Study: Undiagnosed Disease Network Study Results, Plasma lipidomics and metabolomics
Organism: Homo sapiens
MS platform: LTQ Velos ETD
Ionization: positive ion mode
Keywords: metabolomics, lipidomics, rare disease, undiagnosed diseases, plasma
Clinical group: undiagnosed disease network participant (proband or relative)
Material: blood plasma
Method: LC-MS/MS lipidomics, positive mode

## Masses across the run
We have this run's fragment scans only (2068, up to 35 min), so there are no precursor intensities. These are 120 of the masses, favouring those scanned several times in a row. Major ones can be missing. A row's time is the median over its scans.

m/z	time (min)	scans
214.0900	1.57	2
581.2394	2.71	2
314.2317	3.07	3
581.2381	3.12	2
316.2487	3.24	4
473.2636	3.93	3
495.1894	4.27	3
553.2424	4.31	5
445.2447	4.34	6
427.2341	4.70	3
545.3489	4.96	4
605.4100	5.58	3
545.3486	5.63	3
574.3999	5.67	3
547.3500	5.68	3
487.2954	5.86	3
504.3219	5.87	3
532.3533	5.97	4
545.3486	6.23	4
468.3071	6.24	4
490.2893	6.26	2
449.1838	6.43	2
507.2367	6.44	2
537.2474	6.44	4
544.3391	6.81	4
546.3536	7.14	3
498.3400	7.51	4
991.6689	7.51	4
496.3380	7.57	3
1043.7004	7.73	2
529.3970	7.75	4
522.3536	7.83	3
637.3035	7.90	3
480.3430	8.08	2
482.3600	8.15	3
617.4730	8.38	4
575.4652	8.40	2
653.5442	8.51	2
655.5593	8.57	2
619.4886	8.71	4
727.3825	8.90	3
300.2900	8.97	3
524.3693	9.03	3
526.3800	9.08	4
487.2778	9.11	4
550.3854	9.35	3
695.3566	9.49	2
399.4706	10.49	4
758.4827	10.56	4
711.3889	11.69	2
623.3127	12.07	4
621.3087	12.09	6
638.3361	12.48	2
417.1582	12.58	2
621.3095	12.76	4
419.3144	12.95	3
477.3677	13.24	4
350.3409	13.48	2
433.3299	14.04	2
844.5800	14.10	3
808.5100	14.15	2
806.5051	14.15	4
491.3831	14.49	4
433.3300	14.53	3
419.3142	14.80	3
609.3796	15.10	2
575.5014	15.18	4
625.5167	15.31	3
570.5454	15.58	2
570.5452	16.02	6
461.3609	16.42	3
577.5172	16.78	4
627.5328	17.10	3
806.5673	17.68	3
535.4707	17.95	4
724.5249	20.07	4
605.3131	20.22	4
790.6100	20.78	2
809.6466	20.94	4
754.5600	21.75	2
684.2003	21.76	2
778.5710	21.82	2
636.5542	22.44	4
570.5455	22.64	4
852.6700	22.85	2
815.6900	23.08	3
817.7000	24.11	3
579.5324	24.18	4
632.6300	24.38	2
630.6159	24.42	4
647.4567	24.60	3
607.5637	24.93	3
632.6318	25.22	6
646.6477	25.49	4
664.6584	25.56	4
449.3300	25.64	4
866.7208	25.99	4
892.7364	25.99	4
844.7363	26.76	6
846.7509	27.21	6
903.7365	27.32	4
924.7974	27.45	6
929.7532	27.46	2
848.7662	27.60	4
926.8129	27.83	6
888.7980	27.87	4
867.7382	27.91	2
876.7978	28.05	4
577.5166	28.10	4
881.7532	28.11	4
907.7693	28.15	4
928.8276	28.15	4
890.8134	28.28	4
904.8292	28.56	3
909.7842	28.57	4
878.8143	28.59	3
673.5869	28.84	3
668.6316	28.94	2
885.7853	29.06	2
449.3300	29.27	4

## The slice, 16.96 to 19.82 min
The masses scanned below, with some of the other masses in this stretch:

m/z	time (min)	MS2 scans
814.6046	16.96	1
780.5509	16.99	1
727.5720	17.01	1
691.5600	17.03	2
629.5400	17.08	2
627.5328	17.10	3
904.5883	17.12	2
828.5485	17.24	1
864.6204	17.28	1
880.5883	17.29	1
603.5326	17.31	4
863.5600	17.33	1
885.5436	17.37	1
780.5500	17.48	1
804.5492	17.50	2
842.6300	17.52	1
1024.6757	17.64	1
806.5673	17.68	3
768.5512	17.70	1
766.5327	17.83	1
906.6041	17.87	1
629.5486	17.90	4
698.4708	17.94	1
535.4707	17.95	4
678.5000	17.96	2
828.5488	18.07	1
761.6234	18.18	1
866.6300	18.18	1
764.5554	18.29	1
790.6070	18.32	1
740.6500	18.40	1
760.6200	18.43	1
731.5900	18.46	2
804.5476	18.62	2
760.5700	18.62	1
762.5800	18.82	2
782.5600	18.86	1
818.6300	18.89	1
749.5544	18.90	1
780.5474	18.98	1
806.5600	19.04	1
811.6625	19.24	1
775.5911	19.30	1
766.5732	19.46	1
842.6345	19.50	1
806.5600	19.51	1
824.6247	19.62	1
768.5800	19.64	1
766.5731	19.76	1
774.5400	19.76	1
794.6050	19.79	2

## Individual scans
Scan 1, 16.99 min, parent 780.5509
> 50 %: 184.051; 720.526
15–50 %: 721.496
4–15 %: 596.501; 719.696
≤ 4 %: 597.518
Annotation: Likely formula C44H78NO8P ([M+H]+, ion C44H79NO8P+). This scan alone may not settle the call.

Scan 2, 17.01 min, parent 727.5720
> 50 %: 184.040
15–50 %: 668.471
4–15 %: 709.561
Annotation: Mass differences fit H2O to 709.561. Ion formula C41H80N2O6P+; adduct and structure open. This scan alone may not settle the call.

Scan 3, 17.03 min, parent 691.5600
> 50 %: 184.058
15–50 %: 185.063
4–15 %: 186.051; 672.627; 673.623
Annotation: Likely inorganic or metal-containing ion. This scan alone may not settle the call.

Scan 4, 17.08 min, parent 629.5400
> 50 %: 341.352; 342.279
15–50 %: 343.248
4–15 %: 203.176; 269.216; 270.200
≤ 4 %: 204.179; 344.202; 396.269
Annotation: Tentative composition C41H71O4+. The selected precursor is its M+2 isotope peak.

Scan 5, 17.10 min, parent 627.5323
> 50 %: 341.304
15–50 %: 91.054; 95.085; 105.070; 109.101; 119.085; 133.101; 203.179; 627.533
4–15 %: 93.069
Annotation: Assigned product ions: 341.304 C21H41O3+, 119.085 C9H11+, 95.085 C7H11+. Tentative composition C41H71O4+.

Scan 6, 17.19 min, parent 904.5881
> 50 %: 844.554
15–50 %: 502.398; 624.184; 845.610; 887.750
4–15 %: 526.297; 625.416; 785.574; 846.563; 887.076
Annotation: Tentative composition C47H87NO13P+. This scan alone may not settle the call.

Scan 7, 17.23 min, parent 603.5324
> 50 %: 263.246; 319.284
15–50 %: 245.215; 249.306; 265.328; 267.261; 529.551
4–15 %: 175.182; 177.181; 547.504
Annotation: Tentative composition C39H71O4+. This scan alone may not settle the call.

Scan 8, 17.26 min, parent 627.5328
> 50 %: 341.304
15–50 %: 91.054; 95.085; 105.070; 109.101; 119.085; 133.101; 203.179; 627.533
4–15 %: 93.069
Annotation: Peaks explained: 341.304 C21H41O3+, 203.179 C15H23+, 119.085 C9H11+, 95.085 C7H11+. Tentative composition C41H71O4+.

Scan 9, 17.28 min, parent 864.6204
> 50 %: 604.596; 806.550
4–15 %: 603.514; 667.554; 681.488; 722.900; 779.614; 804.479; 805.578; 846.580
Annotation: Tentative composition C46H90NO11S+. This scan alone may not settle the call.

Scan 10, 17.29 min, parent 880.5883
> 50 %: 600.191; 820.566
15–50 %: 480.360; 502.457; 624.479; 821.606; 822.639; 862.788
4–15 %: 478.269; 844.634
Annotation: Tentative composition C45H87NO13P+.

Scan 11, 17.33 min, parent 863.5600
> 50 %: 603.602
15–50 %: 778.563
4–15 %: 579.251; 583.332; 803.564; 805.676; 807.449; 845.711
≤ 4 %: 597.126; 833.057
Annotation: Tentative composition C45H84O13P+. This scan alone may not settle the call.

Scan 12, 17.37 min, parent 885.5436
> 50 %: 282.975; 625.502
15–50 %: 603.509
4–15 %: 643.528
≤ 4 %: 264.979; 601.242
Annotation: Likely formula C45H83O13P ([M+Na]+, ion C45H83NaO13P+). Likely class: Glycerophospholipids. This scan alone may not settle the call.

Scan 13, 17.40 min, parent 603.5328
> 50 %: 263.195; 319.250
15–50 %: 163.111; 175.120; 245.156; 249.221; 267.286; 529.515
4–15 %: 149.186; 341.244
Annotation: Tentative composition C39H71O4+.

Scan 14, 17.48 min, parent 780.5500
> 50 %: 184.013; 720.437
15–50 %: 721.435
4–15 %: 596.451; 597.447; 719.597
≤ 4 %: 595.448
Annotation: Tentative composition C44H79NO8P+. This scan alone may not settle the call. Much of the strong signal is not assigned to this ion.

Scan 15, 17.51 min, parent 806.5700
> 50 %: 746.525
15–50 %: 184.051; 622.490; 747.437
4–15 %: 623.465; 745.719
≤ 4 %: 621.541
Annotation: Tentative composition C46H81NO8P+.

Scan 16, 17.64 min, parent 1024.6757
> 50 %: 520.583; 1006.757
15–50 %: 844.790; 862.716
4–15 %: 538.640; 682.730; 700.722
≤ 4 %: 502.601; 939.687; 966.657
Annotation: Tentative composition C52H98NO18+. This scan alone may not settle the call. Much of the strong signal is not assigned to this ion.

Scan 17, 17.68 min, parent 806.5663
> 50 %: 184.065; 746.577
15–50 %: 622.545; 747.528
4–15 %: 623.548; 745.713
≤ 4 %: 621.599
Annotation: Tentative composition C46H81NO8P+.

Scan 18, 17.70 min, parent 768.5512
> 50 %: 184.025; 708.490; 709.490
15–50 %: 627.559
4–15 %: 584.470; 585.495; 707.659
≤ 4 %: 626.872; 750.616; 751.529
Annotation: Tentative composition C43H79NO8P+. This scan alone may not settle the call.

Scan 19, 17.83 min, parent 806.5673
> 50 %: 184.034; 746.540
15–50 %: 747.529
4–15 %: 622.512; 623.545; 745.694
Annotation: Tentative composition C46H81NO8P+. This scan alone may not settle the call.

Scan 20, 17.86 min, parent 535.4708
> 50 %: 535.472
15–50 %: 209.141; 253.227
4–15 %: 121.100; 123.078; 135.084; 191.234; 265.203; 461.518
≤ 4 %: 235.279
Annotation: Ion formula C34H63O4+; adduct and structure open. This scan alone may not settle the call.

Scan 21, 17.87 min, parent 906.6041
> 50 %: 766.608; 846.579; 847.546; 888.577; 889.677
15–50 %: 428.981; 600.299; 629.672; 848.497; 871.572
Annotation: Tentative composition C47H89NO13P+. Another ion of the same compound would help confirm this.

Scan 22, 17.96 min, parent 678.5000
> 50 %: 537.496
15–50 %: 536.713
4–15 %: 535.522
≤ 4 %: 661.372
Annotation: Tentative composition C44H69ClNO2+. This scan alone may not settle the call. Much of the strong signal is not assigned to this ion.

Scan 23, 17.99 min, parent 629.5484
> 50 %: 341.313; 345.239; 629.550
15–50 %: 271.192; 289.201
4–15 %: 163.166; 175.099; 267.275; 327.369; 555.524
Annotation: Tentative composition C41H73O4+. This scan alone may not settle the call.

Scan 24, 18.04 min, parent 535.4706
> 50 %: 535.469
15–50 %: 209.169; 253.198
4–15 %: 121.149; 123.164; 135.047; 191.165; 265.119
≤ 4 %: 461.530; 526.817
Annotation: Ion formula C34H63O4+; adduct and structure open. This scan alone may not settle the call.

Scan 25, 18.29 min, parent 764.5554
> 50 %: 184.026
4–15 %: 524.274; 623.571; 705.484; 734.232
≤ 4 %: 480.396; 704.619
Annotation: Tentative composition C44H79NO7P+. This scan alone may not settle the call.

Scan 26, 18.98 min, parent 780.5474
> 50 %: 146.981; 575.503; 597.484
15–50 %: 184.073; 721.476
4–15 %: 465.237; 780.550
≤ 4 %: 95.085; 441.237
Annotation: Mass differences fit C3H9N to 721.476. Assigned ions: 721.476 C39H71NaO8P+, 575.503 C37H67O4+, 465.237 C23H39NaO6P+, 146.981 C2H5NaO4P+. Likely formula C42H80NO8P ([M+Na]+, ion C42H80NNaO8P+).

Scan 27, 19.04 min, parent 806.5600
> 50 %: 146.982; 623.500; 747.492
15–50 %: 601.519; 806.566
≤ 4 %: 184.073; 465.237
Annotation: Tentative composition C44H82NNaO8P+. Likely class: Glycerophospholipids. This scan alone may not settle the call.

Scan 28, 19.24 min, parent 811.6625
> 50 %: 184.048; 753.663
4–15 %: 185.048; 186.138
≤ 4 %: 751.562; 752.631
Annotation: Tentative composition C47H92N2O6P+. This scan alone may not settle the call.

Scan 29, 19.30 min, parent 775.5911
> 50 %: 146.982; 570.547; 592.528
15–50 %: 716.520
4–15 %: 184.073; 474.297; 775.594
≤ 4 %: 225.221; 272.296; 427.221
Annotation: Mass differences fit C3H9N to 716.520. Tentative composition C42H84N2O8P+. This scan alone may not settle the call.

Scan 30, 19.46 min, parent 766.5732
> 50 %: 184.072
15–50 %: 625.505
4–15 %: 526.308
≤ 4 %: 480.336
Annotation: Tentative composition C44H81NO7P+.

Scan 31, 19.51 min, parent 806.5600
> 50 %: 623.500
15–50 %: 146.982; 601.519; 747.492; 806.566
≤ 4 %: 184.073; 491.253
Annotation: Tentative composition C44H82NNaO8P+. Likely class: Glycerophospholipids. This scan alone may not settle the call.

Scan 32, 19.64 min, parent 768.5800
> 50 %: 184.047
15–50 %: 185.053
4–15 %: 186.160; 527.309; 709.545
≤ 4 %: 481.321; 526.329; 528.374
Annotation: Tentative composition C44H81NO7P+. The selected precursor is its M+2 isotope peak.

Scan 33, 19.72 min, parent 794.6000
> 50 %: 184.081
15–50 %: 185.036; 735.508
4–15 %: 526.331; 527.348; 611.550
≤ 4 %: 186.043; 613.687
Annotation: Tentative composition C46H85NO7P+. This scan alone may not settle the call.

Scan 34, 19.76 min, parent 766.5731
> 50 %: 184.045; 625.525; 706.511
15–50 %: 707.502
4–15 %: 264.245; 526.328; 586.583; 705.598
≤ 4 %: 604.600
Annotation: Mass differences fit C3H9N to 707.502. Tentative composition C44H81NO7P+. This scan alone may not settle the call.

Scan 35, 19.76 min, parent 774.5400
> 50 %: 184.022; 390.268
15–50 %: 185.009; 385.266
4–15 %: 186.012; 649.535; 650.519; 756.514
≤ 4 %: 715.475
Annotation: Tentative composition C45H77NO7P+. This scan alone may not settle the call.

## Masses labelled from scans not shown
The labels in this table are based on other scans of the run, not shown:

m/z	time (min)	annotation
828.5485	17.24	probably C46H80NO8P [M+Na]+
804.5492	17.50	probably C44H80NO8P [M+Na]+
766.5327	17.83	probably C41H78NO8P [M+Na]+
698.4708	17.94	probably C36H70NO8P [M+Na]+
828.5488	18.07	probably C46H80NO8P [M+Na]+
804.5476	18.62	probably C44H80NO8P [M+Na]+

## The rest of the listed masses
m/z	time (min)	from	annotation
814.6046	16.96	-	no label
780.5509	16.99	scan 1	probably C44H78NO8P [M+H]+
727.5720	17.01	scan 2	probably C41H80N2O6P+
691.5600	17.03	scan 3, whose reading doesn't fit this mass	no label
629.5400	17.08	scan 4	perhaps an isotope peak of C41H71O4+
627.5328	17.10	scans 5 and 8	tentatively C41H71O4+
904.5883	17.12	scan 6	tentatively C47H87NO13P+
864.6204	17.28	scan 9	tentatively C46H90NO11S+
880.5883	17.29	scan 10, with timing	probably [M+NH4]+ of the molecule that gives 885.5436 (C45H83O13P)
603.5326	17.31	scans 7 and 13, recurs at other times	tentatively C39H71O4+ (perhaps background, or a peak's tail)
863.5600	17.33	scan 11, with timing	probably [M+H]+ of the molecule that gives 885.5436 (C45H83O13P)
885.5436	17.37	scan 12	probably C45H83O13P [M+Na]+
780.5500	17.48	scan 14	tentatively C44H79NO8P+ (the spectrum may be mixed)
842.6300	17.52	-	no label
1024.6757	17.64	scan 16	tentatively C52H98NO18+ (the spectrum may be mixed)
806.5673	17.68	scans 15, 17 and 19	tentatively C46H81NO8P+
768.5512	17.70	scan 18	tentatively C43H79NO8P+
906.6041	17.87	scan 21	tentatively C47H89NO13P+
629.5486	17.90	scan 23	tentatively C41H73O4+
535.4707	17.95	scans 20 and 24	probably C34H63O4+
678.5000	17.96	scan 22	tentatively C44H69ClNO2+ (the spectrum may be mixed)
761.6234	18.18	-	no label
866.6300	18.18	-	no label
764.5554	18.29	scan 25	tentatively C44H79NO7P+
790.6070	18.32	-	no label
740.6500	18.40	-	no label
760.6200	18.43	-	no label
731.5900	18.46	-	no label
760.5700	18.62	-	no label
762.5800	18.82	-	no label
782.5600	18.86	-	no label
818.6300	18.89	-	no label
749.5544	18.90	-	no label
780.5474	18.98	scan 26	probably C42H80NO8P [M+Na]+
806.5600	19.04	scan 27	tentatively C44H82NNaO8P+
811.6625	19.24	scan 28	tentatively C47H92N2O6P+
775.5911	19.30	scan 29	tentatively C42H84N2O8P+
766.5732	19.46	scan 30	tentatively C44H81NO7P+
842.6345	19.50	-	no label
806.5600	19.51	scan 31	tentatively C44H82NNaO8P+
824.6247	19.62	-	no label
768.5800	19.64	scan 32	perhaps an isotope peak of C44H81NO7P+
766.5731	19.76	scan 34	tentatively C44H81NO7P+
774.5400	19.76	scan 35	tentatively C45H77NO7P+
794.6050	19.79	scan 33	tentatively C46H85NO7P+

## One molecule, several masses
- At 17.37 min, 3 masses probably come from one molecule, C45H83O13P: 885.5436 [M+Na]+, 863.5600 [M+H]+ and 880.5883 [M+NH4]+.